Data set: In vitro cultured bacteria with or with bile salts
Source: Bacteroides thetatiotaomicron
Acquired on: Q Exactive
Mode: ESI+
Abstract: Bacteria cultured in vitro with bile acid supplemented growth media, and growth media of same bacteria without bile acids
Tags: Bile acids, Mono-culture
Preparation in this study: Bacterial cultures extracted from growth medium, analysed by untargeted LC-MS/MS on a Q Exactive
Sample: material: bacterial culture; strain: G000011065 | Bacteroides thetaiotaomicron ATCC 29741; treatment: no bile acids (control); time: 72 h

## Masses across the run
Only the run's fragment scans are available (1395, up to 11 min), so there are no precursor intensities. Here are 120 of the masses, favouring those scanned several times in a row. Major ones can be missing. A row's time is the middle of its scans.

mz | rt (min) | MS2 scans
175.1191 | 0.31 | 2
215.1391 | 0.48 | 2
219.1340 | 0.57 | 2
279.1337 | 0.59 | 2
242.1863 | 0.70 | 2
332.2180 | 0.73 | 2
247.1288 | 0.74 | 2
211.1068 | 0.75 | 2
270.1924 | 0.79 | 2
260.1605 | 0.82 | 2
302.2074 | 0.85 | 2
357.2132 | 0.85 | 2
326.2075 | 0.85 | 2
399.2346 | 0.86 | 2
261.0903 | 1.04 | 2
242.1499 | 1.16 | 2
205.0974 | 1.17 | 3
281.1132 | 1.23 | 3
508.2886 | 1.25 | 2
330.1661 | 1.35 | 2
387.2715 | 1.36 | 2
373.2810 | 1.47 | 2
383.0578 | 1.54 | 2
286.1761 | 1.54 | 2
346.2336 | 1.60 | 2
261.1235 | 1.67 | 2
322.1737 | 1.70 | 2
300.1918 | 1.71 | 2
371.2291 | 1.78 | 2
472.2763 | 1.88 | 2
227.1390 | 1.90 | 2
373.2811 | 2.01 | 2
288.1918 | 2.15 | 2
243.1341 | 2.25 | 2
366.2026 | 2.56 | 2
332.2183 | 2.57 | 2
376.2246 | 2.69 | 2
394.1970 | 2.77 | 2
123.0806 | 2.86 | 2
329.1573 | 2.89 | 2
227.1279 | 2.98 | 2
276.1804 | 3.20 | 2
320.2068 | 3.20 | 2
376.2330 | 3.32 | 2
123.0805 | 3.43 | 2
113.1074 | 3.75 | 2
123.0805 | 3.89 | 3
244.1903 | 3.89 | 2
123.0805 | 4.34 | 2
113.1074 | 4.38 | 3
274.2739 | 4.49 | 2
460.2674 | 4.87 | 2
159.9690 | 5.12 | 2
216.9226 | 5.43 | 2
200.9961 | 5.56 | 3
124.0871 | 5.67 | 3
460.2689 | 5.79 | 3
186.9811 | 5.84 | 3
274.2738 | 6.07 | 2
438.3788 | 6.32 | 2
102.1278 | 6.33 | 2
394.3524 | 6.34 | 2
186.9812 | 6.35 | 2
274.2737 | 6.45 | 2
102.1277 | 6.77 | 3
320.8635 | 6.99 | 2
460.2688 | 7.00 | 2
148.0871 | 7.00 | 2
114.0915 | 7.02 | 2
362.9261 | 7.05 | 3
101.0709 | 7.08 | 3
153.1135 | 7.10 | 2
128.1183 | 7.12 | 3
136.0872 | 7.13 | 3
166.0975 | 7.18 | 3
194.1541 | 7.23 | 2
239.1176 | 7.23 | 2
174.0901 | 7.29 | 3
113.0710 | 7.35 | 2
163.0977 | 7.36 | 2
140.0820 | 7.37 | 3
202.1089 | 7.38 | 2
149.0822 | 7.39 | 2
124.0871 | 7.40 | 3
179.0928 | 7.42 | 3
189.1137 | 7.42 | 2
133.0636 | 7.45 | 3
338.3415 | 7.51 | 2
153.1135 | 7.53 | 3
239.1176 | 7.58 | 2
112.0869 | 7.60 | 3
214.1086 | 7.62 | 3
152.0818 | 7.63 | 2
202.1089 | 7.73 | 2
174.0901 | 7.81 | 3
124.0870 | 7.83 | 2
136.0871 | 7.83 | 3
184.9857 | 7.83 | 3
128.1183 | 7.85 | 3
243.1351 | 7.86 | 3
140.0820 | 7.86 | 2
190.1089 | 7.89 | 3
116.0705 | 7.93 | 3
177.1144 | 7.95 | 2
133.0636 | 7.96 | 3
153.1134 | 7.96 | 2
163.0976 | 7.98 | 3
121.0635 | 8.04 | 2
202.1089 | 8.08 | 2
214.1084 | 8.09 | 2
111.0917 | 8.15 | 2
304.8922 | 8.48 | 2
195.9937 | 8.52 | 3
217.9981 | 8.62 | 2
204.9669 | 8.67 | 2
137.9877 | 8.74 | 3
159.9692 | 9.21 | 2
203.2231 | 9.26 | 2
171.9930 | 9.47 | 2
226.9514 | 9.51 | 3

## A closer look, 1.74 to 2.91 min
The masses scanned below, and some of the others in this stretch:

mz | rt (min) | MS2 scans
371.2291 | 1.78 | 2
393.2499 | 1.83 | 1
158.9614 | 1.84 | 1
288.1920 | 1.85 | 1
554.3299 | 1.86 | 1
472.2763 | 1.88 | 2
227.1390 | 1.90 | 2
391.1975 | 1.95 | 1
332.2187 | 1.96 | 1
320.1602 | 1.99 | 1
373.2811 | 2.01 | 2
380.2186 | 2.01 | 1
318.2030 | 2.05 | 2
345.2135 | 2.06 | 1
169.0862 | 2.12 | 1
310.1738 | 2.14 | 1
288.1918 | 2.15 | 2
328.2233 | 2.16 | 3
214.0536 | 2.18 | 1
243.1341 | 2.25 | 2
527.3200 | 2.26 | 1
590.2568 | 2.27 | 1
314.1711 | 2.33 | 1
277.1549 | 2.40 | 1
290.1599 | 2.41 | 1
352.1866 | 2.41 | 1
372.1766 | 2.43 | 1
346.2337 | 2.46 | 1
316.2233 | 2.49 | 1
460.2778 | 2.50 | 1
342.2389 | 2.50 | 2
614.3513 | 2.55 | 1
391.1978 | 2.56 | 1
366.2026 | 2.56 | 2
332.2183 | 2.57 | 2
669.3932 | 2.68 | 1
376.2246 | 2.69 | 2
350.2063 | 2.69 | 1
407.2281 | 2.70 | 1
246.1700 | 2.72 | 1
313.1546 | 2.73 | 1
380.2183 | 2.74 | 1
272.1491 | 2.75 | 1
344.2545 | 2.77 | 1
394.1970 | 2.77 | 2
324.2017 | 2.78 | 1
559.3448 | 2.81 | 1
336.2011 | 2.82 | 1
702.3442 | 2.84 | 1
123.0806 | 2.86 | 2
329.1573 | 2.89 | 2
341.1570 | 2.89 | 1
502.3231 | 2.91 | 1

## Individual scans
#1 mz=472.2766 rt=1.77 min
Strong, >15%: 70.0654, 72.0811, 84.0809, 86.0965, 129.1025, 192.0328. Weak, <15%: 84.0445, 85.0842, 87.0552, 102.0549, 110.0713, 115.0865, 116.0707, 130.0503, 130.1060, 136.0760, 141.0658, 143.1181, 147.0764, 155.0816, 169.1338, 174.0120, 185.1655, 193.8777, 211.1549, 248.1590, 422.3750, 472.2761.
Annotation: Tentative composition C21H38N5O7+.
Assigned peaks: 70.0654: C4H8N+; 72.0811: C4H10N+; 84.0445: C4H6NO+; 84.0809: C5H10N+; 86.0965: C5H12N+; 87.0552: C3H7N2O+; 102.0549: C4H8NO2+; 110.0713: C5H8N3+; 115.0865: C5H11N2O+; 116.0707: C5H10NO2+; 129.1025: C6H13N2O+; 130.0503: C5H8NO3+; 136.0760: C8H10NO+; 141.0658: C6H9N2O2+; 143.1181: C7H15N2O+; 147.0764: C5H11N2O3+; 155.0816: C7H11N2O2+; 169.1338: C9H17N2O+; 185.1655: C10H21N2O+; 211.1549: C10H19N4O+; 472.2761: C21H38N5O7+ precursor

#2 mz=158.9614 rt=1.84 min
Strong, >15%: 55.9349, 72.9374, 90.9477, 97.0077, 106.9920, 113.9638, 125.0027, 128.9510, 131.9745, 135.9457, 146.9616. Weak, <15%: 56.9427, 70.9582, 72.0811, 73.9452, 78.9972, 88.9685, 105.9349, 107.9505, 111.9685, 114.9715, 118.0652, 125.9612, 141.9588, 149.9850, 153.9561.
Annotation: Reads as salt cluster ion.

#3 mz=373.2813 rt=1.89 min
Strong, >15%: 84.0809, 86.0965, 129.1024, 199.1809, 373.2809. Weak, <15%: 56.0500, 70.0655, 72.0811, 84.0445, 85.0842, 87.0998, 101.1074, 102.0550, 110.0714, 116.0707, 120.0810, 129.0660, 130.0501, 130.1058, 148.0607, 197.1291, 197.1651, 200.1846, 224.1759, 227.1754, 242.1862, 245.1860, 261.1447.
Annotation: [M+H]+ of C18H36N4O4; a weak lead is Lys-Ile-Leu, CCC(C)C(NC(=O)C(N)CCCCN)C(=O)NC(CC(C)C)C(=O)O or something close to it. Likely class: Polypeptides.
Assigned peaks: 70.0655: C4H8N+; 72.0811: C4H10N+; 84.0445: C4H6NO+; 84.0809: C5H10N+; 86.0965: C5H12N+; 101.1074: C5H13N2+; 129.1024: C6H13N2O+; 130.0501: C5H8NO3+; 148.0607: C5H10NO4+; 197.1651: C11H21N2O+; 199.1809: C11H23N2O+; 227.1754: C12H23N2O2+; 242.1862: C12H24N3O2+; 373.2809: C18H37N4O4+ precursor

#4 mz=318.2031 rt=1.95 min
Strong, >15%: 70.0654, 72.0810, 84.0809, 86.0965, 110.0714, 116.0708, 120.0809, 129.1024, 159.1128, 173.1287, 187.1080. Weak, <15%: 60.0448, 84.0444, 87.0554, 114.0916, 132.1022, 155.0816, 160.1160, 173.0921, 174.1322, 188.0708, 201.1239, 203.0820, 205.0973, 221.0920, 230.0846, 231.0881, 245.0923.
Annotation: C14H28N3O5+; most likely C14H27N3O5 as [M+H]+. No structure assigned. Likely class: Carboxylic acids and derivatives.
Assigned peaks: 60.0448: C2H6NO+; 70.0654: C4H8N+; 72.0810: C4H10N+; 84.0444: C4H6NO+; 84.0809: C5H10N+; 86.0965: C5H12N+; 87.0554: C3H7N2O+; 110.0714: C5H8N3+; 114.0916: C6H12NO+; 116.0708: C5H10NO2+; 120.0809: C8H10N+; 129.1024: C6H13N2O+; 132.1022: C6H14NO2+; 155.0816: C7H11N2O2+; 159.1128: C7H15N2O2+; 173.0921: C7H13N2O3+; 173.1287: C8H17N2O2+; 187.1080: C8H15N2O3+; 201.1239: C9H17N2O3+; 205.0973: C11H13N2O2+
Possible structures for C14H27N3O5 [M+H]+ (probability): Ser-Val-Ile, CCC(C)C(NC(=O)C(NC(=O)C(N)CO)C(C)C)C(=O)O: 0.20; Ser-Val-Leu, CC(C)CC(NC(=O)C(NC(=O)C(N)CO)C(C)C)C(=O)O: 0.15; Ser-Leu-Val, CC(C)CC(NC(=O)C(N)CO)C(=O)NC(C(=O)O)C(C)C: 0.07; none of these: 0.58

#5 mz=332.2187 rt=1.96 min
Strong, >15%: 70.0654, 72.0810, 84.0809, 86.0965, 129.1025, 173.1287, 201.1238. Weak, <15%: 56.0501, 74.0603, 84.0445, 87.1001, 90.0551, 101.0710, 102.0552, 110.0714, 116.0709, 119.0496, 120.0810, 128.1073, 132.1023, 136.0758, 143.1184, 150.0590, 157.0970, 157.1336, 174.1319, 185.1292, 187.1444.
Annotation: C15H30N3O5+; most likely C15H29N3O5 as [M+H]+. No structure assigned.
Assigned peaks: 56.0501: C3H6N+; 70.0654: C4H8N+; 72.0810: C4H10N+; 74.0603: C3H8NO+; 84.0445: C4H6NO+; 84.0809: C5H10N+; 86.0965: C5H12N+; 101.0710: C4H9N2O+; 110.0714: C5H8N3+; 120.0810: C8H10N+; 128.1073: C7H14NO+; 129.1025: C6H13N2O+; 132.1023: C6H14NO2+; 136.0758: C8H10NO+; 157.0970: C7H13N2O2+; 157.1336: C8H17N2O+; 173.1287: C8H17N2O2+; 201.1238: C9H17N2O3+

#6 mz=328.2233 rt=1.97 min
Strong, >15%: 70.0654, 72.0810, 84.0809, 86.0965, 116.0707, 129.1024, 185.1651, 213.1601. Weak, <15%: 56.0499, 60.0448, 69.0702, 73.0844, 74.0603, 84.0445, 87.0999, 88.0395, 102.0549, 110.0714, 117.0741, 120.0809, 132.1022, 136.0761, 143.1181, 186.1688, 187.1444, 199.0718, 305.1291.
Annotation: C16H30N3O4+; most likely C16H29N3O4 as [M+H]+. No structure assigned.
Assigned peaks: 70.0654: C4H8N+; 72.0810: C4H10N+; 84.0445: C4H6NO+; 84.0809: C5H10N+; 86.0965: C5H12N+; 110.0714: C5H8N3+; 116.0707: C5H10NO2+; 120.0809: C8H10N+; 129.1024: C6H13N2O+; 132.1022: C6H14NO2+; 185.1651: C10H21N2O+; 187.1444: C9H19N2O2+; 199.0718: C8H11N2O4+; 213.1601: C11H21N2O2+
Possible structures for C16H29N3O4 [M+H]+ (probability): Ile-Val-Pro, CCC(C)C(N)C(=O)NC(C(=O)N1CCCC1C(=O)O)C(C)C: 0.10; Val-Ile-Pro, CCC(C)C(NC(=O)C(N)C(C)C)C(=O)N1CCCC1C(=O)O: 0.08; Leu-Val-Pro, CC(C)CC(N)C(=O)NC(C(=O)N1CCCC1C(=O)O)C(C)C: 0.06; Val-Leu-Pro, CC(C)CC(NC(=O)C(N)C(C)C)C(=O)N1CCCC1C(=O)O: 0.04; none of these: 0.72

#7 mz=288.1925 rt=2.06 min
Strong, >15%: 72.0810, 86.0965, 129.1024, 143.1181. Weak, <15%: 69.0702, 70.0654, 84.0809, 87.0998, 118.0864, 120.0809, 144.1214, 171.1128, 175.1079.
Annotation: [M+H]+ of C13H25N3O4; a weak lead is Ile-Gly-Val, CCC(C)C(N)C(=O)NCC(=O)NC(C(=O)O)C(C)C or something close to it.
Assigned peaks: 70.0654: C4H8N+; 72.0810: C4H10N+; 84.0809: C5H10N+; 86.0965: C5H12N+; 118.0864: C5H12NO2+; 129.1024: C6H13N2O+; 143.1181: C7H15N2O+; 171.1128: C8H15N2O2+; 175.1079: C7H15N2O3+

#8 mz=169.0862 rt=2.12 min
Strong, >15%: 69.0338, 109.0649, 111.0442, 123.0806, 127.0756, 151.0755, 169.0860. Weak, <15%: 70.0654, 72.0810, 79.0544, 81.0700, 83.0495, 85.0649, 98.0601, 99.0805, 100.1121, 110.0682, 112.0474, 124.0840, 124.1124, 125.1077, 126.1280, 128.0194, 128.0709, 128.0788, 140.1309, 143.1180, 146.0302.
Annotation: Ion formula C9H13O3+; adduct and structure open.
Assigned peaks: 69.0338: C4H5O+; 81.0700: C6H9+; 85.0649: C5H9O+; 99.0805: C6H11O+; 109.0649: C7H9O+; 111.0442: C6H7O2+; 123.0806: C8H11O+; 127.0756: C7H11O2+; 151.0755: C9H11O2+; 169.0860: C9H13O3+ precursor
Possible structures for C9H12O3 [M+H]+ (probability): 3-methyl-2-(3-oxobutyl)-2H-furan-5-one, CC(=O)CCC1OC(=O)C=C1C: 0.17; Epoxyoxophorone, CC1(C)CC(=O)C2OC2(C)C1=O: 0.04; 2-(3-oxobutyl)cyclopentane-1,3-dione, CC(=O)CCC1C(=O)CCC1=O: 0.03; CC(=O)CCC1=C(C)COC1=O (in silico): 0.03; none of these: 0.73

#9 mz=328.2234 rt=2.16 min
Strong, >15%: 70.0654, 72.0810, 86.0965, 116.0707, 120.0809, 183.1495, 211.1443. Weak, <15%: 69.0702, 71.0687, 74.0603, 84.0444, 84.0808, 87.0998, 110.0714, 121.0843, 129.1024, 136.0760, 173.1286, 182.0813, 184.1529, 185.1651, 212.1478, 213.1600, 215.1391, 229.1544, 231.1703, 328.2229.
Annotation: C16H30N3O4+; most likely C16H29N3O4 as [M+H]+. No structure assigned. Likely class: Carboxylic acids and derivatives.
Assigned peaks: 70.0654: C4H8N+; 72.0810: C4H10N+; 84.0808: C5H10N+; 86.0965: C5H12N+; 110.0714: C5H8N3+; 116.0707: C5H10NO2+; 120.0809: C8H10N+; 129.1024: C6H13N2O+; 136.0760: C8H10NO+; 182.0813: C9H12NO3+; 183.1495: C10H19N2O+; 185.1651: C10H21N2O+; 211.1443: C11H19N2O2+; 213.1600: C11H21N2O2+; 215.1391: C10H19N2O3+; 231.1703: C11H23N2O3+; 328.2229: C16H30N3O4+ precursor
Possible structures for C16H29N3O4 [M+H]+ (probability): Ile-Val-Pro, CCC(C)C(N)C(=O)NC(C(=O)N1CCCC1C(=O)O)C(C)C: 0.09; Ile-Pro-Val, CCC(C)C(N)C(=O)N1CCCC1C(=O)NC(C(=O)O)C(C)C: 0.07; Val-Ile-Pro, CCC(C)C(NC(=O)C(N)C(C)C)C(=O)N1CCCC1C(=O)O: 0.03; none of these: 0.81

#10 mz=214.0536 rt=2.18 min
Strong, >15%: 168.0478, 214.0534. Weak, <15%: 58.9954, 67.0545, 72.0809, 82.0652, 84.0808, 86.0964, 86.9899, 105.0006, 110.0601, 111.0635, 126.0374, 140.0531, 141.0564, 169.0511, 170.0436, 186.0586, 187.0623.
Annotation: Ion formula C9H12NO3S+; adduct and structure open. Likely class: Carboxylic acids and derivatives.
Assigned peaks: 58.9954: C2H3S+; 67.0545: C5H7+; 82.0652: C5H8N+; 86.9899: C3H3OS+; 110.0601: C6H8NO+; 126.0374: C6H8NS+; 140.0531: C7H10NS+; 168.0478: C8H10NOS+; 186.0586: C8H12NO2S+; 214.0534: C9H12NO3S+ precursor

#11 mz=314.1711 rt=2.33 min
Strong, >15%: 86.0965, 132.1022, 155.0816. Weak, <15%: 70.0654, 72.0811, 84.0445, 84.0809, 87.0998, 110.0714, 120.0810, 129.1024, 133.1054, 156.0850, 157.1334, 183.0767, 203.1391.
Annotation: C14H24N3O5+; most likely C14H23N3O5 as [M+H]+. No structure assigned.
Assigned peaks: 70.0654: C4H8N+; 72.0811: C4H10N+; 84.0445: C4H6NO+; 84.0809: C5H10N+; 86.0965: C5H12N+; 132.1022: C6H14NO2+; 155.0816: C7H11N2O2+; 183.0767: C8H11N2O3+
Possible structures for C14H23N3O5 [M+H]+ (probability): CCC(C)C(NC(=O)C(C)NC(=O)C1CCC(=O)N1)C(=O)O (in silico): 0.08; CC(C)CC(NC(=O)C(C)NC(=O)C1CCC(=O)N1)C(=O)O (in silico): 0.03; none of these: 0.89

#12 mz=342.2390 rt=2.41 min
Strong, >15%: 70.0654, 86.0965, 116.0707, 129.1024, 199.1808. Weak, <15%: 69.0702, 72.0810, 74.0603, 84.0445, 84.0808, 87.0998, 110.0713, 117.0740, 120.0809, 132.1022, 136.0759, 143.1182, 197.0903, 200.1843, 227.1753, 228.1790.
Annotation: [M+H]+ of C17H31N3O4; a weak lead is Ile-Ile-Pro, CCC(C)C(N)C(=O)NC(C(=O)N1CCCC1C(=O)O)C(C)CC or something close to it.
Assigned peaks: 70.0654: C4H8N+; 72.0810: C4H10N+; 84.0808: C5H10N+; 86.0965: C5H12N+; 110.0713: C5H8N3+; 116.0707: C5H10NO2+; 120.0809: C8H10N+; 129.1024: C6H13N2O+; 132.1022: C6H14NO2+; 199.1808: C11H23N2O+; 227.1753: C12H23N2O2+
Possible structures for C17H31N3O4 [M+H]+ (probability): Ile-Ile-Pro, CCC(C)C(N)C(=O)NC(C(=O)N1CCCC1C(=O)O)C(C)CC: 0.25; Ile-Leu-Pro, CCC(C)C(N)C(=O)NC(CC(C)C)C(=O)N1CCCC1C(=O)O: 0.08; Leu-Ile-Pro, CCC(C)C(NC(=O)C(N)CC(C)C)C(=O)N1CCCC1C(=O)O: 0.05; Leu-Leu-Pro, CC(C)CC(N)C(=O)NC(CC(C)C)C(=O)N1CCCC1C(=O)O: 0.05; none of these: 0.57

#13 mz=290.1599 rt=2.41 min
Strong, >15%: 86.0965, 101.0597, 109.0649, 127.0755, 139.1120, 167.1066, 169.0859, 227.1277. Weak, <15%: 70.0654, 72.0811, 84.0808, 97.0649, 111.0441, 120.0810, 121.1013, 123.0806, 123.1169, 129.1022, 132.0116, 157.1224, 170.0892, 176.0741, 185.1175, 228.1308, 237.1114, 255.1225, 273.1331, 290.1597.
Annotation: Ion formula C13H24NO6+; adduct and structure open.
Assigned peaks: 101.0597: C5H9O2+; 109.0649: C7H9O+; 111.0441: C6H7O2+; 121.1013: C9H13+; 123.0806: C8H11O+; 123.1169: C9H15+; 127.0755: C7H11O2+; 139.1120: C9H15O+; 157.1224: C9H17O2+; 167.1066: C10H15O2+; 169.0859: C9H13O3+; 185.1175: C10H17O3+; 227.1277: C12H19O4+; 255.1225: C13H19O5+; 273.1331: C13H21O6+; 290.1597: C13H24NO6+ precursor

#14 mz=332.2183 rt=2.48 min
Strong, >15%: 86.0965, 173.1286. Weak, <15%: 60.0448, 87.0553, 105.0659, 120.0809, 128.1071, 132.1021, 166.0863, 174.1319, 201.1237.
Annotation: C15H30N3O5+; most likely C15H29N3O5 as [M+H]+. No structure assigned.
Assigned peaks: 60.0448: C2H6NO+; 86.0965: C5H12N+; 87.0553: C3H7N2O+; 120.0809: C8H10N+; 128.1071: C7H14NO+; 173.1286: C8H17N2O2+; 201.1237: C9H17N2O3+
Possible structures for C15H29N3O5 [M+H]+ (probability): Ser-Ile-Ile, CCC(C)C(NC(=O)C(NC(=O)C(N)CO)C(C)CC)C(=O)O: 0.16; Ser-Ile-Leu, CCC(C)C(NC(=O)C(N)CO)C(=O)NC(CC(C)C)C(=O)O: 0.10; Ser-Leu-Leu, CC(C)CC(NC(=O)C(CC(C)C)NC(=O)C(N)CO)C(=O)O: 0.04; Ser-Leu-Ile, CCC(C)C(NC(=O)C(CC(C)C)NC(=O)C(N)CO)C(=O)O: 0.04; none of these: 0.66

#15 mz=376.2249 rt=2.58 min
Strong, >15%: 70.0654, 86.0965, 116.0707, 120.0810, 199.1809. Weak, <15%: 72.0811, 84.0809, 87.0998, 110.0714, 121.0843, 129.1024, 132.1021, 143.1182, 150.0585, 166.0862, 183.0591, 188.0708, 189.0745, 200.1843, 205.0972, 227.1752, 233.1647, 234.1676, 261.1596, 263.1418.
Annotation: [M+H]+ of C20H29N3O4; a weak lead is Leu-Phe-Pro, CC(C)CC(N)C(=O)NC(Cc1ccccc1)C(=O)N1CCCC1C(=O)O or something close to it.
Assigned peaks: 70.0654: C4H8N+; 72.0811: C4H10N+; 84.0809: C5H10N+; 86.0965: C5H12N+; 116.0707: C5H10NO2+; 120.0810: C8H10N+; 129.1024: C6H13N2O+; 188.0708: C11H10NO2+; 199.1809: C11H23N2O+; 227.1752: C12H23N2O2+; 233.1647: C14H21N2O+
Possible structures for C20H29N3O4 [M+H]+ (probability): Leu-Phe-Pro, CC(C)CC(N)C(=O)NC(Cc1ccccc1)C(=O)N1CCCC1C(=O)O: 0.25; Ile-Phe-Pro, CCC(C)C(N)C(=O)NC(Cc1ccccc1)C(=O)N1CCCC1C(=O)O: 0.09; Phe-Leu-Pro, CC(C)CC(NC(=O)C(N)Cc1ccccc1)C(=O)N1CCCC1C(=O)O: 0.04; Phe-Ile-Pro, CCC(C)C(NC(=O)C(N)Cc1ccccc1)C(=O)N1CCCC1C(=O)O: 0.04; none of these: 0.58

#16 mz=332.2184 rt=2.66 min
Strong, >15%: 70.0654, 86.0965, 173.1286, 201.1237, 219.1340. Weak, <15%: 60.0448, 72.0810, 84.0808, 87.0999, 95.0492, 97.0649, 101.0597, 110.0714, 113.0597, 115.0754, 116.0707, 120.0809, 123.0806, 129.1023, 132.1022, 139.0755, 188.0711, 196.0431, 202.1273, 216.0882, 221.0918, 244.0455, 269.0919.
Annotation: Tentative composition C15H30N3O5+.
Assigned peaks: 60.0448: C2H6NO+; 70.0654: C4H8N+; 72.0810: C4H10N+; 84.0808: C5H10N+; 86.0965: C5H12N+; 95.0492: C6H7O+; 97.0649: C6H9O+; 101.0597: C5H9O2+; 110.0714: C5H8N3+; 113.0597: C6H9O2+; 115.0754: C6H11O2+; 116.0707: C5H10NO2+; 120.0809: C8H10N+; 129.1023: C6H13N2O+; 132.1022: C6H14NO2+; 139.0755: C8H11O2+; 173.1286: C8H17N2O2+; 201.1237: C9H17N2O3+; 219.1340: C9H19N2O4+
Possible structures for C15H29N3O5 [M+H]+ (probability): Ser-Ile-Ile, CCC(C)C(NC(=O)C(NC(=O)C(N)CO)C(C)CC)C(=O)O: 0.05; Leu-Ser-Ile, CCC(C)C(NC(=O)C(CO)NC(=O)C(N)CC(C)C)C(=O)O: 0.05; Ile-Ser-Ile, CCC(C)C(N)C(=O)NC(CO)C(=O)NC(C(=O)O)C(C)CC: 0.04; Ser-Leu-Leu, CC(C)CC(NC(=O)C(CC(C)C)NC(=O)C(N)CO)C(=O)O: 0.04; Leu-Ser-Leu, CC(C)CC(N)C(=O)NC(CO)C(=O)NC(CC(C)C)C(=O)O: 0.03; none of these: 0.79

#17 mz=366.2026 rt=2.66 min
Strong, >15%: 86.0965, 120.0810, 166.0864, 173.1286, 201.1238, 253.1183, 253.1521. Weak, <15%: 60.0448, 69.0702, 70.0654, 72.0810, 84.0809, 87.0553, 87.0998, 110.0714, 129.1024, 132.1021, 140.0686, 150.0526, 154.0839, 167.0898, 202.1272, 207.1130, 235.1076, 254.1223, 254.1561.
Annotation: [M+H]+ of C18H27N3O5; a weak lead is Ile-Ser-Phe, CCC(C)C(N)C(=O)NC(CO)C(=O)NC(Cc1ccccc1)C(=O)O or something close to it. Likely class: Polypeptides.
Assigned peaks: 60.0448: C2H6NO+; 70.0654: C4H8N+; 72.0810: C4H10N+; 84.0809: C5H10N+; 86.0965: C5H12N+; 120.0810: C8H10N+; 129.1024: C6H13N2O+; 166.0864: C9H12NO2+; 173.1286: C8H17N2O2+; 201.1238: C9H17N2O3+; 207.1130: C11H15N2O2+; 253.1183: C12H17N2O4+

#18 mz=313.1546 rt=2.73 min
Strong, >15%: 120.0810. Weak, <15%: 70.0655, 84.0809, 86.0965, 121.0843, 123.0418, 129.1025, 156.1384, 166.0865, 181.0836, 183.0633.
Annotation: [M+H]+ of C18H20N2O3: Phe-Phe, NC(Cc1ccccc1)C(=O)NC(Cc1ccccc1)C(=O)O, or an isomer much like it. Likely class: Carboxylic acids and derivatives.
Assigned peaks: 70.0655: C4H8N+; 86.0965: C5H12N+; 120.0810: C8H10N+; 166.0865: C9H12NO2+

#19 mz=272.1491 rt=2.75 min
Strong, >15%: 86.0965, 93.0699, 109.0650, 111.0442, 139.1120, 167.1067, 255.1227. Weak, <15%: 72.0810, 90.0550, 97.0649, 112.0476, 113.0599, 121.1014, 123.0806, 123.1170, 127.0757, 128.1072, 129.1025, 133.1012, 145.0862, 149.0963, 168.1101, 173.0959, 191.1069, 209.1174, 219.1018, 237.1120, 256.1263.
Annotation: Ion formula C13H22NO5+; adduct and structure open.
Assigned peaks: 93.0699: C7H9+; 97.0649: C6H9O+; 109.0650: C7H9O+; 111.0442: C6H7O2+; 113.0599: C6H9O2+; 121.1014: C9H13+; 123.0806: C8H11O+; 123.1170: C9H15+; 127.0757: C7H11O2+; 133.1012: C10H13+; 139.1120: C9H15O+; 145.0862: C7H13O3+; 149.0963: C10H13O+; 167.1067: C10H15O2+; 173.0959: C12H13O+; 191.1069: C12H15O2+; 209.1174: C12H17O3+; 219.1018: C13H15O3+; 237.1120: C13H17O4+; 255.1227: C13H19O5+

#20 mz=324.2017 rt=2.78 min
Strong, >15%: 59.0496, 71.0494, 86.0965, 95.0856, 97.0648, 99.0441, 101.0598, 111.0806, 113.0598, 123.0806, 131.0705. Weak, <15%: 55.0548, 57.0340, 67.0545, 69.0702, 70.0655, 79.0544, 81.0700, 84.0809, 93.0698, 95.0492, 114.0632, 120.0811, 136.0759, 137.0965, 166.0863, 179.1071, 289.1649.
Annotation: Ion formula C14H30NO7+; adduct and structure open.
Assigned peaks: 55.0548: C4H7+; 57.0340: C3H5O+; 59.0496: C3H7O+; 67.0545: C5H7+; 69.0702: C5H9+; 71.0494: C4H7O+; 79.0544: C6H7+; 81.0700: C6H9+; 93.0698: C7H9+; 95.0492: C6H7O+; 95.0856: C7H11+; 97.0648: C6H9O+; 99.0441: C5H7O2+; 101.0598: C5H9O2+; 111.0806: C7H11O+; 113.0598: C6H9O2+; 123.0806: C8H11O+; 131.0705: C6H11O3+; 137.0965: C9H13O+; 166.0863: C9H12NO2+; 179.1071: C11H15O2+; 289.1649: C14H25O6+

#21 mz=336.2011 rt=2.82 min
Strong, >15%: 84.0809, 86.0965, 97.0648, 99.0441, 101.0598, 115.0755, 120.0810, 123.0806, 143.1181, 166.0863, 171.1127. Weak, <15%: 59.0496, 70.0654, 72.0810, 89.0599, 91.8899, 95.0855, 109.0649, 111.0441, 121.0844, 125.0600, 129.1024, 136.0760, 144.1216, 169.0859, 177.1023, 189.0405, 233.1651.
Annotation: Ion formula C15H30NO7+; adduct and structure open. A better scan would help confirm this.
Assigned peaks: 59.0496: C3H7O+; 89.0599: C4H9O2+; 95.0855: C7H11+; 97.0648: C6H9O+; 99.0441: C5H7O2+; 101.0598: C5H9O2+; 109.0649: C7H9O+; 111.0441: C6H7O2+; 115.0755: C6H11O2+; 123.0806: C8H11O+; 125.0600: C7H9O2+; 166.0863: C9H12NO2+; 169.0859: C9H13O3+

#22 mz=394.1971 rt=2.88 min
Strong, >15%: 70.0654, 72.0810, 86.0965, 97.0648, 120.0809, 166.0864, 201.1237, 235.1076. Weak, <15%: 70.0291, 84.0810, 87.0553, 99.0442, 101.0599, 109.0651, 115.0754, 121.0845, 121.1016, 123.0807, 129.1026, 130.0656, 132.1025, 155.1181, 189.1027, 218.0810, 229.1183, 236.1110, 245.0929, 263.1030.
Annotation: [M+H]+ of C19H27N3O6; a weak lead is Leu-Phe-Asp, CC(C)CC(N)C(=O)NC(Cc1ccccc1)C(=O)NC(CC(=O)O)C(=O)O or something close to it.
Assigned peaks: 70.0291: C3H4NO+; 70.0654: C4H8N+; 72.0810: C4H10N+; 84.0810: C5H10N+; 86.0965: C5H12N+; 87.0553: C3H7N2O+; 97.0648: C6H9O+; 99.0442: C5H7O2+; 101.0599: C5H9O2+; 109.0651: C7H9O+; 115.0754: C6H11O2+; 120.0809: C8H10N+; 121.1016: C9H13+; 123.0807: C8H11O+; 129.1026: C6H13N2O+; 130.0656: C9H8N+; 132.1025: C6H14NO2+; 155.1181: C8H15N2O+; 166.0864: C9H12NO2+; 189.1027: C11H13N2O+; 201.1237: C9H17N2O3+; 218.0810: C12H12NO3+; 229.1183: C10H17N2O4+; 235.1076: C12H15N2O3+; 245.0929: C13H13N2O3+; 263.1030: C13H15N2O4+

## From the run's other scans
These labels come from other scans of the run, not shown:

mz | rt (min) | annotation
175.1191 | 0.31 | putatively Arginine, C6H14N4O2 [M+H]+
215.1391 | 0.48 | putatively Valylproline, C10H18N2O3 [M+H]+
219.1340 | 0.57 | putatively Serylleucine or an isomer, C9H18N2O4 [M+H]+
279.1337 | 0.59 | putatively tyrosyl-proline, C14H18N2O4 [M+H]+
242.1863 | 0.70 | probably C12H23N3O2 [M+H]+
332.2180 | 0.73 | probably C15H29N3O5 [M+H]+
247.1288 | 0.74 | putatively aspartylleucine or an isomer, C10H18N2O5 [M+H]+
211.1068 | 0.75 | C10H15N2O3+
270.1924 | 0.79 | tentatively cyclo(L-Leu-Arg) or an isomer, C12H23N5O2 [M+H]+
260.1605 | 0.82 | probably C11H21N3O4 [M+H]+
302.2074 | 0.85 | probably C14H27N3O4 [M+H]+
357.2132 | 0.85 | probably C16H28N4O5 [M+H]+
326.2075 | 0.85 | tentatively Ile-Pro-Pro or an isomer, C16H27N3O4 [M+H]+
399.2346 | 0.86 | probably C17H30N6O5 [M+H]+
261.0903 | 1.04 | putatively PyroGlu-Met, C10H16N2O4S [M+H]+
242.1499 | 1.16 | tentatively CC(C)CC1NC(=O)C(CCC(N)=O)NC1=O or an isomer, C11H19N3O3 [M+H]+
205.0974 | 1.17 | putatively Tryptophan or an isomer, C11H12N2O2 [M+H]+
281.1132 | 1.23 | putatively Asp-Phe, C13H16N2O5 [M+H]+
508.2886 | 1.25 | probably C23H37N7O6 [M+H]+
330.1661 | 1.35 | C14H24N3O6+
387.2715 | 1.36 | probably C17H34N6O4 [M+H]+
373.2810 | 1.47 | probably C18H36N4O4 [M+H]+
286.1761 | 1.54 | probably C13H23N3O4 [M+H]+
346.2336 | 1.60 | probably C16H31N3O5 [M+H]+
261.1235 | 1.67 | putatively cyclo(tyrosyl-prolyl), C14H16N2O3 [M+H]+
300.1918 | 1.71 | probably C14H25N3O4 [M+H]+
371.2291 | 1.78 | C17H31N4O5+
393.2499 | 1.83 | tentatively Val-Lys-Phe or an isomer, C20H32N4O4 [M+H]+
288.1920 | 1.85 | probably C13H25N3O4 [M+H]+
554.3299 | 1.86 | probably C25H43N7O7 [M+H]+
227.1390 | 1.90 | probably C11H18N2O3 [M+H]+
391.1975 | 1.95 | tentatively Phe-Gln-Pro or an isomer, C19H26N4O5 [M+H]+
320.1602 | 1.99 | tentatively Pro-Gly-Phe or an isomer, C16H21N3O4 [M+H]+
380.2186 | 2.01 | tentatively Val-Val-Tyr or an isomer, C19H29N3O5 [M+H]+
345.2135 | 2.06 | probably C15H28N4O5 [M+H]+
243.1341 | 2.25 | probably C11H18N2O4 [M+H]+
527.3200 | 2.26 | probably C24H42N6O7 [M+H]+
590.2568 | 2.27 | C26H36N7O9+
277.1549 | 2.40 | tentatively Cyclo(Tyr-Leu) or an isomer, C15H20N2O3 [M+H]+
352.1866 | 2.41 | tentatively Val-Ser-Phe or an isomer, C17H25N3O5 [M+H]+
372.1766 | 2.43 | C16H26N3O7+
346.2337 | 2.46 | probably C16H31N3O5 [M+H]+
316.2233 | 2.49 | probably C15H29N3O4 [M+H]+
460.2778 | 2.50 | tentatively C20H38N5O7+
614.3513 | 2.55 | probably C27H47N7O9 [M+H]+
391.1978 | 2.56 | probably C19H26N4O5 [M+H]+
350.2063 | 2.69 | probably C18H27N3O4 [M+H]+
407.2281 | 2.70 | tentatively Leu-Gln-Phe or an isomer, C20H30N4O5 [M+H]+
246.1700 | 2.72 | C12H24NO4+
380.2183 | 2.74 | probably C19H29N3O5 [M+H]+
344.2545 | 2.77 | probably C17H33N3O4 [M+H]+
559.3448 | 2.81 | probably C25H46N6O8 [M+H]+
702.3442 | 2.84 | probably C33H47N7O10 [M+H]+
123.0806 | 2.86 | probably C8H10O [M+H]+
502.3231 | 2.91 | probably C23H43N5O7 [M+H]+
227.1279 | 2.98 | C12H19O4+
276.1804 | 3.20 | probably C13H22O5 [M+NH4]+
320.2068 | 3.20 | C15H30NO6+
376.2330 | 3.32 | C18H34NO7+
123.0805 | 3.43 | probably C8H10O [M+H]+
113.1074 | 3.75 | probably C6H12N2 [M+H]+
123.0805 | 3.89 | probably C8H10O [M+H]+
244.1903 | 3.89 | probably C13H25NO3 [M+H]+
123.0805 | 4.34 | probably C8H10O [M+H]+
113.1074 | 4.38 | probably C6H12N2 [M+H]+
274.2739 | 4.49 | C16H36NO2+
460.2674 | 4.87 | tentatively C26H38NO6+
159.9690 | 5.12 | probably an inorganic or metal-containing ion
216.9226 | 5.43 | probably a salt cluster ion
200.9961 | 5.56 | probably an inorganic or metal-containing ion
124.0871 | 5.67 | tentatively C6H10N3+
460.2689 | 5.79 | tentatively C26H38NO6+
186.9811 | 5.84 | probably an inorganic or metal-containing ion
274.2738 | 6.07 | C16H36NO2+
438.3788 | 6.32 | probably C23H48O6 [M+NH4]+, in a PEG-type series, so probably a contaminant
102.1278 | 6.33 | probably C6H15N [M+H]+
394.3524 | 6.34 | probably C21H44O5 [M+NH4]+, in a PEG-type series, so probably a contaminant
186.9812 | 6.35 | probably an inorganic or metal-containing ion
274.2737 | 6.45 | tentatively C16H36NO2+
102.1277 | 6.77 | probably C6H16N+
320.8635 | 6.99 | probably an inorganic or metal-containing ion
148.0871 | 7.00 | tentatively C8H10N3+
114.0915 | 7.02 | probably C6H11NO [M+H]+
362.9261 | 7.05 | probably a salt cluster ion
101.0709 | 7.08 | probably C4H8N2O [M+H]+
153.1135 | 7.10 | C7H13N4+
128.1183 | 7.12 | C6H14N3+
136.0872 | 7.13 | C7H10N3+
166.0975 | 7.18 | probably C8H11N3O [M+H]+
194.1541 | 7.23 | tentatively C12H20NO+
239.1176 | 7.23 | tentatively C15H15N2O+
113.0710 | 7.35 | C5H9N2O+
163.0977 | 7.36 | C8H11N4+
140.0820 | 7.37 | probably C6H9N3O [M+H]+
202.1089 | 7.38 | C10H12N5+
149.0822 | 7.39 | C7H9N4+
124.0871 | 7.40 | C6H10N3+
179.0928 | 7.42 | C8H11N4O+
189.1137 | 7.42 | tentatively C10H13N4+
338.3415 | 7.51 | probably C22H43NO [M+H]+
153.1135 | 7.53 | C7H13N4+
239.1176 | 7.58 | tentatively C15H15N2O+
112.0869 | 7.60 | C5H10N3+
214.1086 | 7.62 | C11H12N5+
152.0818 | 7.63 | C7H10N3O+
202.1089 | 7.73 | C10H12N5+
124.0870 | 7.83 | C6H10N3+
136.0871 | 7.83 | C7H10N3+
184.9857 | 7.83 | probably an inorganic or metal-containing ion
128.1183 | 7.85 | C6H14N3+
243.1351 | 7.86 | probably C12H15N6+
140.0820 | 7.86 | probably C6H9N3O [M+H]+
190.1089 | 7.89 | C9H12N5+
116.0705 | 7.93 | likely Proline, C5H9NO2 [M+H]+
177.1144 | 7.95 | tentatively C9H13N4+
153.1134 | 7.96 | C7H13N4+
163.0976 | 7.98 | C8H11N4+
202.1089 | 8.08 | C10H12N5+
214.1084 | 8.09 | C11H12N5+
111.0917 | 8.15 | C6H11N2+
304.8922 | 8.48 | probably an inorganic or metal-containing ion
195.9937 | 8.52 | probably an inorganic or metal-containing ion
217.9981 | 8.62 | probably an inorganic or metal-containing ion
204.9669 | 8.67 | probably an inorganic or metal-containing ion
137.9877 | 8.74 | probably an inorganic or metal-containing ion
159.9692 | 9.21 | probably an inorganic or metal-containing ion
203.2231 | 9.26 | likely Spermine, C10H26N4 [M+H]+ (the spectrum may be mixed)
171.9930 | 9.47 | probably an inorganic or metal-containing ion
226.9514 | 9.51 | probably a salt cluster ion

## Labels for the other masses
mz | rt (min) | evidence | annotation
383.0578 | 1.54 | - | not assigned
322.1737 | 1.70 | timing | probably [M+Na]+ of the molecule that gives 300.1918 (C14H25N3O4)
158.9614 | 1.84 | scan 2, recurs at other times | probably a salt cluster ion (perhaps background, or a peak's tail)
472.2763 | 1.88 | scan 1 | tentatively C21H38N5O7+
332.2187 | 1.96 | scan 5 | probably C15H29N3O5 [M+H]+
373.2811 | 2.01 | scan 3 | tentatively Lys-Ile-Leu or an isomer, C18H36N4O4 [M+H]+
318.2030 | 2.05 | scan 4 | probably C14H27N3O5 [M+H]+
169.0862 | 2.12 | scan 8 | C9H13O3+
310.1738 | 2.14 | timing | probably [M+Na]+ of the molecule that gives 288.1918 (tentatively Ile-Gly-Val or an isomer)
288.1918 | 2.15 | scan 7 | tentatively Ile-Gly-Val or an isomer, C13H25N3O4 [M+H]+
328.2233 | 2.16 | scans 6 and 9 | probably C16H29N3O4 [M+H]+
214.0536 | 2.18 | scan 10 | C9H12NO3S+
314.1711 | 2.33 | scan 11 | probably C14H23N3O5 [M+H]+
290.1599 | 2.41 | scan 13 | C13H24NO6+
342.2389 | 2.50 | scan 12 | tentatively Ile-Ile-Pro or an isomer, C17H31N3O4 [M+H]+
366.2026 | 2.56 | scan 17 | tentatively Ile-Ser-Phe or an isomer, C18H27N3O5 [M+H]+
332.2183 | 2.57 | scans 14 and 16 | probably C15H29N3O5 [M+H]+
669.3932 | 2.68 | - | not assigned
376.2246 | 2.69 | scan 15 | tentatively Leu-Phe-Pro or an isomer, C20H29N3O4 [M+H]+
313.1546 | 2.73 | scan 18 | Phe-Phe or an isomer, C18H20N2O3 [M+H]+
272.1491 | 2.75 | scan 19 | C13H22NO5+
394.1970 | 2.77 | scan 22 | tentatively Leu-Phe-Asp or an isomer, C19H27N3O6 [M+H]+
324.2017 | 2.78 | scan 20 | C14H30NO7+
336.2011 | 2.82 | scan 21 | probably C15H30NO7+
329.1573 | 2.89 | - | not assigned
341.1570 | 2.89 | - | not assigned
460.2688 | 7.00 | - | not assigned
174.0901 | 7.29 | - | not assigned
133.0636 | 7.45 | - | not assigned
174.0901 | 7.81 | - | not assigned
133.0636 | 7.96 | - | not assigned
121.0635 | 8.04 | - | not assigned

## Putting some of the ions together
- At 1.71 min, 2 masses probably come from one molecule, C14H25N3O4: 300.1918 [M+H]+ and 322.1737 [M+Na]+.
- At 2.15 min, 2 masses probably come from one molecule, tentatively Ile-Gly-Val or an isomer (C13H25N3O4): 288.1918 [M+H]+ and 310.1738 [M+Na]+.